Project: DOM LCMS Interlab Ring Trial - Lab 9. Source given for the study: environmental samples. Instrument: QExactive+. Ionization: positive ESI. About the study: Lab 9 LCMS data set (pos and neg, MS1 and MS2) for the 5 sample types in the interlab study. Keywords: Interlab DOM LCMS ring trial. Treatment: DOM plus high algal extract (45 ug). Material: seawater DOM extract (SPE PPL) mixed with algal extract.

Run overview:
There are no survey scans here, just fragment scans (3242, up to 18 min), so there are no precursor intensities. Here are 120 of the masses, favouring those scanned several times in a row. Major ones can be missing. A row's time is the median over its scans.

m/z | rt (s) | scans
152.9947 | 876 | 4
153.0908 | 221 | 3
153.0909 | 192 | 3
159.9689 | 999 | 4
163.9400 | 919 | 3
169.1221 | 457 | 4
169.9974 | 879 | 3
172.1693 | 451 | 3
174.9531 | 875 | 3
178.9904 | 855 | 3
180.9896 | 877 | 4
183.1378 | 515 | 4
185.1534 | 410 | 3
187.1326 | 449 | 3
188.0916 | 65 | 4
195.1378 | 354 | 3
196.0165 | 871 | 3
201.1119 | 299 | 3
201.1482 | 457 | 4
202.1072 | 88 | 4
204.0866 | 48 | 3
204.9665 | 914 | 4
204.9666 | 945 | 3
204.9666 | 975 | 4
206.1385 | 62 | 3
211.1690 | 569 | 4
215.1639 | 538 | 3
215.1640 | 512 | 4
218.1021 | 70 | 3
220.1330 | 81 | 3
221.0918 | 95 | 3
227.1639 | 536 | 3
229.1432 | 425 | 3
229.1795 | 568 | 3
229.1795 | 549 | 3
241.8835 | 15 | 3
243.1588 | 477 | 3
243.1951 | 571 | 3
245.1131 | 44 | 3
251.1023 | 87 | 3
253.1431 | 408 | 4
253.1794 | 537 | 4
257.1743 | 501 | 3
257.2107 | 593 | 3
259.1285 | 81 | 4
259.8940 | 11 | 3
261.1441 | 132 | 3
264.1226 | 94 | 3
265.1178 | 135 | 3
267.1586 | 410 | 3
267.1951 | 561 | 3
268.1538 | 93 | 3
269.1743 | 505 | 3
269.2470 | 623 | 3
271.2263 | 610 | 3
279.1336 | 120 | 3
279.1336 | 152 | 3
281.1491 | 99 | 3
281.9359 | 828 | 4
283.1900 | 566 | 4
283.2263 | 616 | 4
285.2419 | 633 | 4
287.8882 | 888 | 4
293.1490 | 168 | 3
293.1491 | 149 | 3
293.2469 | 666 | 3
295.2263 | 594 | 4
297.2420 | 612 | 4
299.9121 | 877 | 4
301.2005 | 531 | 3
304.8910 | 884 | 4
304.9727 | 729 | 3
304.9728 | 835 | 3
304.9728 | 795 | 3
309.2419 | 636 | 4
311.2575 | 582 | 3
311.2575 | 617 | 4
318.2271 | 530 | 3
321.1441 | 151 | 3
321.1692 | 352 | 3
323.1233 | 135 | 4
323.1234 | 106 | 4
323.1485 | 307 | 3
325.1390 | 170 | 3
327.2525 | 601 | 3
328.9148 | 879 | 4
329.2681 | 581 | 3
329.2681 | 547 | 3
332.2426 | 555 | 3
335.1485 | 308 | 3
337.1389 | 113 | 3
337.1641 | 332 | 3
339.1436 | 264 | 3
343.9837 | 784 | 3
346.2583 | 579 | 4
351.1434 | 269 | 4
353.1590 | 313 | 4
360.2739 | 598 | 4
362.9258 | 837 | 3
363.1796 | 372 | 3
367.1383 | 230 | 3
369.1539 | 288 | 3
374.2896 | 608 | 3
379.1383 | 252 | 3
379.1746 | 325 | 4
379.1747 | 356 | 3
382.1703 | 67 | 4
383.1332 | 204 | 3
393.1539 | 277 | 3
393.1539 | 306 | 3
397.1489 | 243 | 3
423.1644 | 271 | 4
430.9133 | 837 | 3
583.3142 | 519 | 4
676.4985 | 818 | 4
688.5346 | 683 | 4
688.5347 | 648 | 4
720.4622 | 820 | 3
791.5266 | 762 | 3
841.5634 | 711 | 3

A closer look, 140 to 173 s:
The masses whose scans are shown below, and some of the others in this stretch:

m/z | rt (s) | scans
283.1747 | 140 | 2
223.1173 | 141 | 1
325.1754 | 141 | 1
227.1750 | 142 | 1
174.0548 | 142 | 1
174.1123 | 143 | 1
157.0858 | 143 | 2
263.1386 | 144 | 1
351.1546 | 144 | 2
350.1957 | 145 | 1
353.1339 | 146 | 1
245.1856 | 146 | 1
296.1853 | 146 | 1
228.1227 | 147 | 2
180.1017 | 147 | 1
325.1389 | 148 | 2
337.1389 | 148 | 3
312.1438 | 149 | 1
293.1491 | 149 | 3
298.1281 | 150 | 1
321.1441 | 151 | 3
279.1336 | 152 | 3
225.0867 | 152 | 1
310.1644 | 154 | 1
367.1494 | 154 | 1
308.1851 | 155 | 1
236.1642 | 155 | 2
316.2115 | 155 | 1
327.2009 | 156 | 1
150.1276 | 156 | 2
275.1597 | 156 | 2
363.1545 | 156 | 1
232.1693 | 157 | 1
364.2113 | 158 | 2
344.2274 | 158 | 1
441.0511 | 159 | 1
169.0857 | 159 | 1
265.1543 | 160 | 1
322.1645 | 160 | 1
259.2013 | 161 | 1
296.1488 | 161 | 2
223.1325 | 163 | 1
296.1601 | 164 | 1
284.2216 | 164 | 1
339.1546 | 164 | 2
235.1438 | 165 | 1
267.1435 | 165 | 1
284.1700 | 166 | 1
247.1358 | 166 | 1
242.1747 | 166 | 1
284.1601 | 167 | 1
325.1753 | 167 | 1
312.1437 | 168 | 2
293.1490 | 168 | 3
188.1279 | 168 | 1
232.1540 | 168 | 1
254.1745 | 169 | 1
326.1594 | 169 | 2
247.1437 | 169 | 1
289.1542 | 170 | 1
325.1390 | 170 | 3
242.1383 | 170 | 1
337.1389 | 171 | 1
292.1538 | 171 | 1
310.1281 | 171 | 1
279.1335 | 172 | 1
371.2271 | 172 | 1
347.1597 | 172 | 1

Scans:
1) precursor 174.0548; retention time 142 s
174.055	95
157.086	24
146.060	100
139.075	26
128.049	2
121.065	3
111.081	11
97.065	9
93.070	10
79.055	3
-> Tentatively 2-quinolinecarboxylic acid, O=C(O)c1ccc2ccccc2n1 or a related isomer (C10H7NO2, [M+H]+). Confidence 0.51.
Candidates for C10H7NO2 [M+H]+, with the chance of each:
2-quinolinecarboxylic acid, O=C(O)c1ccc2ccccc2n1, p=45%
not listed, p=55%
Fragment ions:
m/z 146.060 C9H8NO+ (CO lost)
m/z 174.055 C10H8NO2+ precursor

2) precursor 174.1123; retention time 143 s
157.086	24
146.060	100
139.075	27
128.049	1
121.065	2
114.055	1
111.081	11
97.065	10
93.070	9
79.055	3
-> Likely formula C8H12O3 ([M+NH4]+, ion C8H16NO3+).

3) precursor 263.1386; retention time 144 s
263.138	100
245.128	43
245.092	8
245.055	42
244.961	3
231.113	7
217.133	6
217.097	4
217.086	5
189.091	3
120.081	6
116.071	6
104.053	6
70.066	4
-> The ion is C14H19N2O3+.

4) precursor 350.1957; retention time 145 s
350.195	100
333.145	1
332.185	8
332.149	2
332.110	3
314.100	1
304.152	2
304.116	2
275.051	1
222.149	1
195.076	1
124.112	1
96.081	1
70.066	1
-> Ion formula probably C19H28NO5+.

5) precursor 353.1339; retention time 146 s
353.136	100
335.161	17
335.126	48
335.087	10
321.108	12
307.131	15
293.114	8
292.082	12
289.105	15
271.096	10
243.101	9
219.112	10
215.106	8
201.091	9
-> Ion formula probably C16H21N2O7+. Confidence 0.60.
Fragment ions:
m/z 201.091 C13H13O2+
m/z 215.106 C14H15O2+
m/z 219.112 C12H15N2O2+
m/z 243.101 C15H15O3+
m/z 292.082 C14H14NO6+ (C2H7NO lost)
m/z 293.114 C14H17N2O5+ (C2H4O2 lost)
m/z 321.108 C15H17N2O6+ (CH4O lost)
m/z 353.136 C16H21N2O7+ precursor

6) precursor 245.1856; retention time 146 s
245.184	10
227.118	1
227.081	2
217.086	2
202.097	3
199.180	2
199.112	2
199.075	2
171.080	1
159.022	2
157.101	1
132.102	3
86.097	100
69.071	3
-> Ion formula probably C12H25N2O3+. Another ion of the same compound would help confirm this. Confidence 0.90.
Fragment ions:
m/z 86.097 C5H12N+
m/z 245.184 C12H25N2O3+ precursor

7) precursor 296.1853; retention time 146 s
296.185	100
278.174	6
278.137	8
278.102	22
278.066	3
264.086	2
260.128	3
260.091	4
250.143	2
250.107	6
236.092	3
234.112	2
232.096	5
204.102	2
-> Ion formula probably C16H26NO4+.

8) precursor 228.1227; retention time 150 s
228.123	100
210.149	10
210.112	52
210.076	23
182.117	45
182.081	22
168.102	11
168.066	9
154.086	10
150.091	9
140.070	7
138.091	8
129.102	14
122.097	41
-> Likely formula C11H17NO4 ([M+H]+, ion C11H18NO4+). Confidence 0.88.
Fragment ions:
m/z 122.097 C8H12N+
m/z 138.091 C8H12NO+ (C3H6O3 lost)
m/z 140.070 C7H10NO2+ (C4H8O2 lost)
m/z 150.091 C9H12NO+ (C2H6O3 lost)
m/z 154.086 C8H12NO2+ (C3H6O2 lost)
m/z 168.066 C8H10NO3+ (C3H8O lost)
m/z 168.102 C9H14NO2+ (C2H4O2 lost)
m/z 182.081 C9H12NO3+ (C2H6O lost)
m/z 182.117 C10H16NO2+ (CH2O2 lost)
m/z 210.112 C11H16NO3+ (H2O lost)
m/z 228.123 C11H18NO4+ precursor

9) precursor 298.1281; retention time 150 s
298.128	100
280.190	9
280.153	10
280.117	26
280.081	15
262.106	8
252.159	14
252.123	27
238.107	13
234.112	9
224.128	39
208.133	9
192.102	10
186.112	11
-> Likely formula C14H19NO6 ([M+H]+, ion C14H20NO6+). Confidence 0.85.
Fragment ions:
m/z 186.112 C9H16NO3+
m/z 192.102 C11H14NO2+
m/z 208.133 C12H18NO2+ (C2H2O4 lost)
m/z 224.128 C12H18NO3+ (C2H2O3 lost)
m/z 234.112 C13H16NO3+ (CH2O2 + H2O lost)
m/z 238.107 C12H16NO4+ (C2H4O2 lost)
m/z 252.123 C13H18NO4+ (CH2O2 lost)
m/z 298.128 C14H20NO6+ precursor

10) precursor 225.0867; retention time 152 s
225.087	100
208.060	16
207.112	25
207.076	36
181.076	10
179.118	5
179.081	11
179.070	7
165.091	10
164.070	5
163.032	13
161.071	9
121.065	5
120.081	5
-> Likely formula C10H12N2O4 ([M+H]+, ion C10H13N2O4+). Confidence 0.85.
Fragment ions:
m/z 120.081 C8H10N+
m/z 121.065 C8H9O+
m/z 161.071 C9H9N2O+ (CH2O2 + H2O lost)
m/z 164.070 C9H10NO2+ (CH3NO2 lost)
m/z 179.081 C9H11N2O2+ (CH2O2 lost)
m/z 207.076 C10H11N2O3+ (H2O lost)
m/z 208.060 C10H10NO4+ (NH3 lost)
m/z 225.087 C10H13N2O4+ precursor

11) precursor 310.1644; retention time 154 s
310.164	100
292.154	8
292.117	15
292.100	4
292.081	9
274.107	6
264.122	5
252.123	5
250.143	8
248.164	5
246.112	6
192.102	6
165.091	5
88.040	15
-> Losses from the precursor: H2O to 292.154, C2H4O2 to 250.143. Small ions: 88.040 C3H6NO2+. No formula scored well. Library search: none.

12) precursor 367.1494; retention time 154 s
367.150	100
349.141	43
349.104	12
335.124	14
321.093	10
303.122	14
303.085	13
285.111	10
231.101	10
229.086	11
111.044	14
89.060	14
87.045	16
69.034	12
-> Ion formula probably C17H23N2O7+. Confidence 0.83.
Fragment ions:
m/z 69.034 C4H5O+
m/z 87.045 C4H7O2+
m/z 89.060 C4H9O2+
m/z 111.044 C6H7O2+
m/z 229.086 C14H13O3+
m/z 231.101 C14H15O3+
m/z 335.124 C16H19N2O6+ (CH4O lost)
m/z 367.150 C17H23N2O7+ precursor

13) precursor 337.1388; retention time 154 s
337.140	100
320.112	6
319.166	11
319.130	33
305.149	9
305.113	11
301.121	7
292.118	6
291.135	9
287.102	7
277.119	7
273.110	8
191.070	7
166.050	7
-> Likely formula C16H20N2O6 ([M+H]+, ion C16H21N2O6+). Confidence 0.82.
Fragment ions:
m/z 166.050 C8H8NO3+
m/z 191.070 C11H11O3+
m/z 277.119 C14H17N2O4+ (C2H4O2 lost)
m/z 291.135 C15H19N2O4+ (CH2O2 lost)
m/z 292.118 C15H18NO5+ (CH3NO lost)
m/z 305.113 C15H17N2O5+ (CH4O lost)
m/z 319.130 C16H19N2O5+ (H2O lost)
m/z 337.140 C16H21N2O6+ precursor

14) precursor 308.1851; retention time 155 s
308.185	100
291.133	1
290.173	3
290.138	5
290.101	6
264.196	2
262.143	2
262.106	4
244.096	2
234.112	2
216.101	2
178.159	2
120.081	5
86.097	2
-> Ion formula probably C17H26NO4+.

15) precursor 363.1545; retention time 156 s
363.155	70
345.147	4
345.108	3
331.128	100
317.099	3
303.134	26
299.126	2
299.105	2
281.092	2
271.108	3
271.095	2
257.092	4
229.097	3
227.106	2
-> Likely formula C18H22N2O6 ([M+H]+, ion C18H23N2O6+).

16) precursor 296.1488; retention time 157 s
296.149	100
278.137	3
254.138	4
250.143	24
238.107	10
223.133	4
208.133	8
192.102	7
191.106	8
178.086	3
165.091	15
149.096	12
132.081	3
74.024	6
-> Likely formula C15H21NO5 ([M+H]+, ion C15H22NO5+). Confidence 0.89.
Fragment ions:
m/z 74.024 C2H4NO2+
m/z 132.081 C9H10N+
m/z 149.096 C10H13O+
m/z 165.091 C10H13O2+
m/z 178.086 C10H12NO2+
m/z 191.106 C12H15O2+
m/z 192.102 C11H14NO2+
m/z 208.133 C12H18NO2+ (C3H4O3 lost)
m/z 223.133 C13H19O3+ (C2H3NO2 lost)
m/z 238.107 C12H16NO4+ (C3H6O lost)
m/z 250.143 C14H20NO3+ (CH2O2 lost)
m/z 254.138 C13H20NO4+ (C2H2O lost)
m/z 296.149 C15H22NO5+ precursor

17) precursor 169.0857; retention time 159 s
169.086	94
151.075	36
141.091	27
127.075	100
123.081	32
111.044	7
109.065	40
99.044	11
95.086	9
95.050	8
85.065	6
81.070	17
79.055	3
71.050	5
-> The ion is C9H13O3+. A better scan would help confirm this. Confidence 0.98.
Candidates for C9H12O3 [M+H]+, with the chance of each:
3-methyl-2-(3-oxobutyl)-2H-furan-5-one, CC(=O)CCC1OC(=O)C=C1C, p=17%
Epoxyoxophorone, CC1(C)CC(=O)C2OC2(C)C1=O, p=4%
2-(3-oxobutyl)cyclopentane-1,3-dione, CC(=O)CCC1C(=O)CCC1=O, p=3%
not listed, p=76%
Fragment ions:
m/z 71.050 C4H7O+ (C5H6O2 lost)
m/z 81.070 C6H9+ (C3H4O3 lost)
m/z 85.065 C5H9O+ (C4H4O2 lost)
m/z 95.050 C6H7O+ (C3H6O2 lost)
m/z 95.086 C7H11+ (C2H2O3 lost)
m/z 99.044 C5H7O2+ (C4H6O lost)
m/z 109.065 C7H9O+ (C2H4O2 lost)
m/z 111.044 C6H7O2+ (C3H6O lost)
m/z 123.081 C8H11O+ (CH2O2 lost)
m/z 127.075 C7H11O2+ (C2H2O lost)
m/z 141.091 C8H13O2+ (CO lost)
m/z 151.075 C9H11O2+ (H2O lost)
m/z 169.086 C9H13O3+ precursor

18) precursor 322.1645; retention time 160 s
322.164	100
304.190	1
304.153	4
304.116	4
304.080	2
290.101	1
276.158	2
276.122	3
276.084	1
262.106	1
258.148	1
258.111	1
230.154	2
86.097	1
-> Ion formula probably C17H24NO5+. A better scan would help confirm this.

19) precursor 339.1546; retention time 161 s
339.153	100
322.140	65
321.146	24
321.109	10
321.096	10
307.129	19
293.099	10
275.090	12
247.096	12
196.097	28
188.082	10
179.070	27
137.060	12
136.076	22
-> Losses from the precursor: H2O to 321.146, CH4O to 307.129, C8H13NO5 to 136.076. Small ions: 136.076 C8H10NO+. Possible markers: 136.076 (tyrosine immonium). No formula scored well. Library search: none.

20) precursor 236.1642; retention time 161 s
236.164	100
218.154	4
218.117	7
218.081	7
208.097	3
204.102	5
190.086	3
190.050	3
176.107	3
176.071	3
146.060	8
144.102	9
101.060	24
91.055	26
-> The ion is C14H22NO2+. Confidence 0.99.
Candidates, with the chance of each:
benzyl-(4-methoxy-4-oxobutyl)-dimethylazanium, COC(=O)CCC[N+](C)(C)Cc1ccccc1 as [M]+, p=24%
5-(1-phenylpropan-2-ylamino)pentanoic acid, CC(Cc1ccccc1)NCCCCC(=O)O as [M+H]+, p=5%
not listed, p=71%
Fragment ions:
m/z 91.055 C7H7+
m/z 101.060 C5H9O2+
m/z 144.102 C7H14NO2+ (C7H8 lost)
m/z 176.107 C11H14NO+ (C3H8O lost)
m/z 218.154 C14H20NO+ (H2O lost)
m/z 236.164 C14H22NO2+ precursor

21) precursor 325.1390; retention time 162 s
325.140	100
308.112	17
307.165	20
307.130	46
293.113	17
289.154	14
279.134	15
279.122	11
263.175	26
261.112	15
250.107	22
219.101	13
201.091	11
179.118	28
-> The ion is C15H21N2O6+. A better scan would help confirm this. Confidence 0.97.
Fragment ions:
m/z 179.118 C10H15N2O+
m/z 201.091 C13H13O2+
m/z 219.101 C13H15O3+
m/z 250.107 C13H16NO4+ (C2H5NO2 lost)
m/z 279.134 C14H19N2O4+ (CH2O2 lost)
m/z 293.113 C14H17N2O5+ (CH4O lost)
m/z 307.130 C15H19N2O5+ (H2O lost)
m/z 325.140 C15H21N2O6+ precursor

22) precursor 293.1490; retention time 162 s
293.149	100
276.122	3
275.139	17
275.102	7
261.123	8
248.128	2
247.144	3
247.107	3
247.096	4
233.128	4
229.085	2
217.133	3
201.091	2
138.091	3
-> Likely formula C15H20N2O4 ([M+H]+, ion C15H21N2O4+). Confidence 0.82.
Fragment ions:
m/z 138.091 C8H12NO+
m/z 201.091 C13H13O2+ (C2H8N2O2 lost)
m/z 217.133 C13H17N2O+ (C2H4O3 lost)
m/z 229.085 C14H13O3+
m/z 247.107 C13H15N2O3+ (C2H6O lost)
m/z 247.144 C14H19N2O2+ (CH2O2 lost)
m/z 248.128 C14H18NO3+ (CH3NO lost)
m/z 275.139 C15H19N2O3+ (H2O lost)
m/z 293.149 C15H21N2O4+ precursor

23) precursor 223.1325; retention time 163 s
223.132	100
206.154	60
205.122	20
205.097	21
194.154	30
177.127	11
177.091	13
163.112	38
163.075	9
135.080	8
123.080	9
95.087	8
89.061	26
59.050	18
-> Likely formula C13H18O3 ([M+H]+, ion C13H19O3+). Confidence 0.88.
Fragment ions:
m/z 95.087 C7H11+
m/z 123.080 C8H11O+
m/z 135.080 C9H11O+ (C4H8O2 lost)
m/z 163.075 C10H11O2+ (C3H8O lost)
m/z 163.112 C11H15O+ (C2H4O2 lost)
m/z 177.091 C11H13O2+ (C2H6O lost)
m/z 177.127 C12H17O+ (CH2O2 lost)
m/z 205.122 C13H17O2+ (H2O lost)
m/z 223.132 C13H19O3+ precursor

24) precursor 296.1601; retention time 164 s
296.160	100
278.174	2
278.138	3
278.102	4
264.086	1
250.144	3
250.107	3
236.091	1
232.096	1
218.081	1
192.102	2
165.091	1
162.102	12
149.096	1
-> Ion formula probably C14H22N3O4+. Another ion of the same compound would help confirm this.

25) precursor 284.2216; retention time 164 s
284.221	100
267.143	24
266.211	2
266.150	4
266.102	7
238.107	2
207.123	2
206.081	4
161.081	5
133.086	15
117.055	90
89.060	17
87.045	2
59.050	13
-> Ion formula probably C16H30NO3+. Confidence 0.56.
Fragment ions:
m/z 59.050 C3H7O+
m/z 117.055 C5H9O3+
m/z 284.221 C16H30NO3+ precursor

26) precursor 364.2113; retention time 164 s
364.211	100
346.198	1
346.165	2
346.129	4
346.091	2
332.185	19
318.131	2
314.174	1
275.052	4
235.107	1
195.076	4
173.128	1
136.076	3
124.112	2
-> Ion formula probably C20H30NO5+.

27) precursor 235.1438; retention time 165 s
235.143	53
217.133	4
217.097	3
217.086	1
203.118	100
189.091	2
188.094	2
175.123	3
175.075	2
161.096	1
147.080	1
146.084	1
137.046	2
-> Likely formula C13H18N2O2 ([M+H]+, ion C13H19N2O2+). Confidence 0.74.
Fragment ions:
m/z 203.118 C12H15N2O+ (CH4O lost)
m/z 235.143 C13H19N2O2+ precursor

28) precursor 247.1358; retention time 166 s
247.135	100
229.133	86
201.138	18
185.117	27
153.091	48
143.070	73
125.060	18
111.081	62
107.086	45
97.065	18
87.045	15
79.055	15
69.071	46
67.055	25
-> Small ions: 143.070 C7H11O3+, 111.081 C7H11O+, 97.065 C6H9O+, 87.045 C4H7O2+. No formula scored well. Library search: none.

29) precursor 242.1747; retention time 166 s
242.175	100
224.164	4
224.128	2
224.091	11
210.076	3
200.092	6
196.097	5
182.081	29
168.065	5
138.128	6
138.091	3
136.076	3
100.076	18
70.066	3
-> Ion formula probably C13H24NO3+.

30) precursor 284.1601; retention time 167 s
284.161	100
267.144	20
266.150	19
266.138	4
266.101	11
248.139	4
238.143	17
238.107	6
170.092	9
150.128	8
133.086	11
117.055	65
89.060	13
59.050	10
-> Ion formula probably C13H22N3O4+. Another ion of the same compound would help confirm this. Confidence 0.56.
Fragment ions:
m/z 59.050 C3H7O+
m/z 89.060 C4H9O2+
m/z 117.055 C5H9O3+
m/z 133.086 C6H13O3+
m/z 150.128 C10H16N+
m/z 170.092 C7H12N3O2+
m/z 248.139 C13H18N3O2+ (2 H2O lost)
m/z 266.150 C13H20N3O3+ (H2O lost)
m/z 284.161 C13H22N3O4+ precursor

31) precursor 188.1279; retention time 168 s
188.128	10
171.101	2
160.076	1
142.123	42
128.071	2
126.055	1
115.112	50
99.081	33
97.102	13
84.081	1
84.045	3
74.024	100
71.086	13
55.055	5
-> [M+H]+ of C9H17NO3; best candidate, uncertain: 2-amino-4-oxononanoic acid, CCCCCC(=O)CC(N)C(=O)O. Confidence 0.69. Class: Carboxylic acids and derivatives.
Candidates for C9H17NO3 [M+H]+, with the chance of each:
2-amino-4-oxononanoic acid, CCCCCC(=O)CC(N)C(=O)O, p=69%
not listed, p=31%
Fragment ions:
m/z 55.055 C4H7+
m/z 71.086 C5H11+
m/z 74.024 C2H4NO2+
m/z 97.102 C7H13+ (C2H5NO3 lost)
m/z 99.081 C6H11O+ (C3H7NO2 lost)
m/z 115.112 C7H15O+ (C2H3NO2 lost)
m/z 142.123 C8H16NO+ (CH2O2 lost)
m/z 188.128 C9H18NO3+ precursor

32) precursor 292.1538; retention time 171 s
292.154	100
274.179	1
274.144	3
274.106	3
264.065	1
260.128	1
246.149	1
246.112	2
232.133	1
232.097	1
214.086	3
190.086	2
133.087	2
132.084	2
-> Ion formula probably C16H22NO4+. This spectrum alone may not be enough to confirm it.

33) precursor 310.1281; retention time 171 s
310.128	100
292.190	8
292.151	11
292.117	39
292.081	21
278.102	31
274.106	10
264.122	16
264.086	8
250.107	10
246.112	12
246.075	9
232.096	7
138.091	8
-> The ion is C15H20NO6+. A better scan would help confirm this.

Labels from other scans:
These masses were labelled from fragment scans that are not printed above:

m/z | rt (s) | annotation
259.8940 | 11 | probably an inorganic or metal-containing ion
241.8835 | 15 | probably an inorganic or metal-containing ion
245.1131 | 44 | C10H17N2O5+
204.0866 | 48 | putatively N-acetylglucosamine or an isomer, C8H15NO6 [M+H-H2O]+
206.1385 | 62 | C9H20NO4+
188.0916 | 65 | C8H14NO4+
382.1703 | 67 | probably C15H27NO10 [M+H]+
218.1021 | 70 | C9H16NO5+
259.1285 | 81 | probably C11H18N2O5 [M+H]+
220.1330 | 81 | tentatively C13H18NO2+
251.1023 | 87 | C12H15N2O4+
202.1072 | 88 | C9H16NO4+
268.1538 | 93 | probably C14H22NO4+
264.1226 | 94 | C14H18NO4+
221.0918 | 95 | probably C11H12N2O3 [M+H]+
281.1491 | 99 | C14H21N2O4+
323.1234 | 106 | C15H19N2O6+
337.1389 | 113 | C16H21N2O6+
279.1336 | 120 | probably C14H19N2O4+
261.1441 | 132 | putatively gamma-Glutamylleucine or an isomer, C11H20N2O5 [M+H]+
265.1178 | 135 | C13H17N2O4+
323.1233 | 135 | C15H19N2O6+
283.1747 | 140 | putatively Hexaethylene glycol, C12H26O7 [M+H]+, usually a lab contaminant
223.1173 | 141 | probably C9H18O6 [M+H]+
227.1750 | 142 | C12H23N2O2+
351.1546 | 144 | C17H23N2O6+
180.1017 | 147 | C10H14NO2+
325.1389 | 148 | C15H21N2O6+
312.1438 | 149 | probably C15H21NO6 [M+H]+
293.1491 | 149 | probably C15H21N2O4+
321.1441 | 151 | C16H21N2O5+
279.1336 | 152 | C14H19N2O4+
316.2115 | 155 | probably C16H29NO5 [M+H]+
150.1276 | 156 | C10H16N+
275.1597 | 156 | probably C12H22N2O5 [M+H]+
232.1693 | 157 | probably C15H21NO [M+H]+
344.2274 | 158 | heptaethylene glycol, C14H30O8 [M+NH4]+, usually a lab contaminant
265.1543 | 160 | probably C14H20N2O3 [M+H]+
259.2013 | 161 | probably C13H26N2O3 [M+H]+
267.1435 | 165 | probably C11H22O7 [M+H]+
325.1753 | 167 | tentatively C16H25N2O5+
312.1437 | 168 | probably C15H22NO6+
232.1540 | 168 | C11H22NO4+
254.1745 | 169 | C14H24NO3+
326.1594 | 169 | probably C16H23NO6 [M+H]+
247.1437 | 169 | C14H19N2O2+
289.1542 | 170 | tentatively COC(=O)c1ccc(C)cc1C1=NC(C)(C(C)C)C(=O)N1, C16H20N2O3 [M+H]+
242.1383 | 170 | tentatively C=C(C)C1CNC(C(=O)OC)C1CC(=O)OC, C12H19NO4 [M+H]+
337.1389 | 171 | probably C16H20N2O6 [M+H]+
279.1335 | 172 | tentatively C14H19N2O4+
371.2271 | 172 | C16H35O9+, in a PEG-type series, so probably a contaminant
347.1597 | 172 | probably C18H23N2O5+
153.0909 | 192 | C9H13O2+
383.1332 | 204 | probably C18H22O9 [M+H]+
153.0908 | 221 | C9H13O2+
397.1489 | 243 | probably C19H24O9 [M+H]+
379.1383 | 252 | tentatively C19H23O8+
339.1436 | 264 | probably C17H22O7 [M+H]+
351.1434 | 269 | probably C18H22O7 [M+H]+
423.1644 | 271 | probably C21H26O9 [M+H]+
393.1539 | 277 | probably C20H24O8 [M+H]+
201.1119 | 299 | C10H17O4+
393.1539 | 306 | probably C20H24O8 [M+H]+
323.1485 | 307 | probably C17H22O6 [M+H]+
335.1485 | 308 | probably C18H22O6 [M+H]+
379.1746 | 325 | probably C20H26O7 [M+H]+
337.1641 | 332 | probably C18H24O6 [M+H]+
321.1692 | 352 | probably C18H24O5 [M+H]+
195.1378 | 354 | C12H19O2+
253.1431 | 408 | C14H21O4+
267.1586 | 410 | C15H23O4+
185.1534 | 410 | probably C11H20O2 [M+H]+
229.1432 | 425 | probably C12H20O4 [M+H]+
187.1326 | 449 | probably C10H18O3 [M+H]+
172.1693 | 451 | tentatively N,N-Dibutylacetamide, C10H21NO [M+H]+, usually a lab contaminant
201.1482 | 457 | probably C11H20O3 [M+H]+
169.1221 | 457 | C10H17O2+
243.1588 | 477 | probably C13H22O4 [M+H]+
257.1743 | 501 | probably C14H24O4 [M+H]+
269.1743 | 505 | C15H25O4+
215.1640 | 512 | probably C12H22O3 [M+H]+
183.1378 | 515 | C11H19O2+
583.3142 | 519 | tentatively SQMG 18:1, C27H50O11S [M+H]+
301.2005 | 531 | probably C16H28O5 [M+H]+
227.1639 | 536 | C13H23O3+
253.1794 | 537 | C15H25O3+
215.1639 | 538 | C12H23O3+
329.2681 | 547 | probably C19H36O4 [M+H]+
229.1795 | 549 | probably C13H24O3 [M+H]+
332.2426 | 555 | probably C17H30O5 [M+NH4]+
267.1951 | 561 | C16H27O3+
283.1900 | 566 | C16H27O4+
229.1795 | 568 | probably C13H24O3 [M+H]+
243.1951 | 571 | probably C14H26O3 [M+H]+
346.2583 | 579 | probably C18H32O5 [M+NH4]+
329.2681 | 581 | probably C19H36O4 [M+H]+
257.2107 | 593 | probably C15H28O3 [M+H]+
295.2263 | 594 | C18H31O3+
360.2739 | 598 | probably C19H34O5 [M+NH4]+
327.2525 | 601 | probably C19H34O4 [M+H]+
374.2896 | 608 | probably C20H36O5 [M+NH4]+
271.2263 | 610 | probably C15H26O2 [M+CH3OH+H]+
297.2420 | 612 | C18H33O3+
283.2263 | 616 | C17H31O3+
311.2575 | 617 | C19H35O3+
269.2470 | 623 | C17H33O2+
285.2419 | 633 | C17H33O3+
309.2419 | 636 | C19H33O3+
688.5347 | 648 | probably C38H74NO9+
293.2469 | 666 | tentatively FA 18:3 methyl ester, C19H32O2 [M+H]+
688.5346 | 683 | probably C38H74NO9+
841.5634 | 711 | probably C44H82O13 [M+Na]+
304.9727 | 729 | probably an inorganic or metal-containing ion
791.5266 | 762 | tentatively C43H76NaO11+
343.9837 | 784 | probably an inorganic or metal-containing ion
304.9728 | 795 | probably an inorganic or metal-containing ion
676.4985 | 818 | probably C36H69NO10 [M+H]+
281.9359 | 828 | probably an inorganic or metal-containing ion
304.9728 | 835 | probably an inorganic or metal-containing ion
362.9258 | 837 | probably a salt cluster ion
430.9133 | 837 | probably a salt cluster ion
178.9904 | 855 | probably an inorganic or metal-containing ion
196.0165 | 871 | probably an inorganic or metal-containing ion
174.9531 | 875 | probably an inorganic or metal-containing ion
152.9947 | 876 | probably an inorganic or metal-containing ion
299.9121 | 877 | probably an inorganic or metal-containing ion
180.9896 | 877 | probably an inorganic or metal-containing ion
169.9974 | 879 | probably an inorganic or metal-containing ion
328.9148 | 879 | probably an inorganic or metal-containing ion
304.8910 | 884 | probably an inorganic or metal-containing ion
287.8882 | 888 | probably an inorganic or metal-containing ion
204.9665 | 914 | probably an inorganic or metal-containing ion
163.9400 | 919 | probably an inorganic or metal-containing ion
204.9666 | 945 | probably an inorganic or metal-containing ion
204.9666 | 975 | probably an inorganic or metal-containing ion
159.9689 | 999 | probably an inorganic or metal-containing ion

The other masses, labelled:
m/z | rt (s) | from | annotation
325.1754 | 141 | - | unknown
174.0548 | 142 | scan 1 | tentatively 2-quinolinecarboxylic acid or an isomer, C10H7NO2 [M+H]+
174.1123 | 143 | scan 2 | probably C8H12O3 [M+NH4]+
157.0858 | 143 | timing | probably [M+H]+ of the molecule that gives 174.1123 (C8H12O3)
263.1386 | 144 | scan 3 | probably C14H19N2O3+
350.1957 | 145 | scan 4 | tentatively C19H28NO5+
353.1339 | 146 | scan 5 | tentatively C16H21N2O7+
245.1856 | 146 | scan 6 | tentatively C12H25N2O3+
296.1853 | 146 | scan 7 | tentatively C16H26NO4+
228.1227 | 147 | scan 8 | probably C11H17NO4 [M+H]+
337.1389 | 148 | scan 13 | probably C16H20N2O6 [M+H]+
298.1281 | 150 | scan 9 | probably C14H19NO6 [M+H]+
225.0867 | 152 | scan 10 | probably C10H12N2O4 [M+H]+
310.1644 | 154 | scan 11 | unknown
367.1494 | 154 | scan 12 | tentatively C17H23N2O7+
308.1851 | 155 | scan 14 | tentatively C17H26NO4+
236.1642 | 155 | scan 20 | C14H22NO2+
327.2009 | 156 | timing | probably [M+H]+ of the molecule that gives 344.2274 (heptaethylene glycol), usually a lab contaminant
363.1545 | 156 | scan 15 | probably C18H22N2O6 [M+H]+
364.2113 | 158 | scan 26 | tentatively C20H30NO5+
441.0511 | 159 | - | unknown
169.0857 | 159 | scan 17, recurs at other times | probably C9H13O3+ (perhaps background, or a peak's tail)
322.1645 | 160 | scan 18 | tentatively C17H24NO5+
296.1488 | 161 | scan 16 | probably C15H21NO5 [M+H]+
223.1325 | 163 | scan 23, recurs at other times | probably C13H18O3 [M+H]+ (perhaps background, or a peak's tail)
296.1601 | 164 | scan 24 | tentatively C14H22N3O4+
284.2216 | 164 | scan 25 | tentatively C16H30NO3+
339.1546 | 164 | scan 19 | unknown
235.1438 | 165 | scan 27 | probably C13H18N2O2 [M+H]+
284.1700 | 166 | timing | probably [M+NH4]+ of the molecule that gives 267.1435 (C11H22O7)
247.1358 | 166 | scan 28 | unknown
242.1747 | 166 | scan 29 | tentatively C13H24NO3+
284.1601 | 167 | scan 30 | tentatively C13H22N3O4+
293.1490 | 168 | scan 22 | probably C15H20N2O4 [M+H]+
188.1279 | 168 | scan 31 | tentatively 2-amino-4-oxononanoic acid, C9H17NO3 [M+H]+
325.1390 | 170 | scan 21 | probably C15H21N2O6+
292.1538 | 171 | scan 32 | tentatively C16H22NO4+
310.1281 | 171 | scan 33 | probably C15H20NO6+
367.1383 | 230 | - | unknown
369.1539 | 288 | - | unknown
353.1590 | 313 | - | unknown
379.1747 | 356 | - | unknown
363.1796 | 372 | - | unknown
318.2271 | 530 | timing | probably [M+NH4]+ of the molecule that gives 301.2005 (C16H28O5)
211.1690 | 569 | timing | probably [M+H-H2O]+ of the molecule that gives 229.1795 (C13H24O3)
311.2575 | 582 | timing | probably [M+H-H2O]+ of the molecule that gives 329.2681 (C19H36O4)
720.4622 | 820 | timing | probably [M+2Na-H]+ of the molecule that gives 676.4985 (C36H69NO10)

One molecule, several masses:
- At 143 s, 2 masses probably come from one molecule, C8H12O3: 174.1123 [M+NH4]+ and 157.0858 [M+H]+.
- At 158 s, 2 masses probably come from one molecule, heptaethylene glycol (C14H30O8), usually a lab contaminant: 344.2274 [M+NH4]+ and 327.2009 [M+H]+.
- At 165 s, 2 masses probably come from one molecule, C11H22O7: 267.1435 [M+H]+ and 284.1700 [M+NH4]+.
- At 531 s, 2 masses probably come from one molecule, C16H28O5: 301.2005 [M+H]+ and 318.2271 [M+NH4]+.
- At 568 s, 2 masses probably come from one molecule, C13H24O3: 229.1795 [M+H]+ and 211.1690 [M+H-H2O]+.
- At 581 s, 2 masses probably come from one molecule, C19H36O4: 329.2681 [M+H]+ and 311.2575 [M+H-H2O]+.
- At 818 s, 2 masses probably come from one molecule, C36H69NO10: 676.4985 [M+H]+ and 720.4622 [M+2Na-H]+.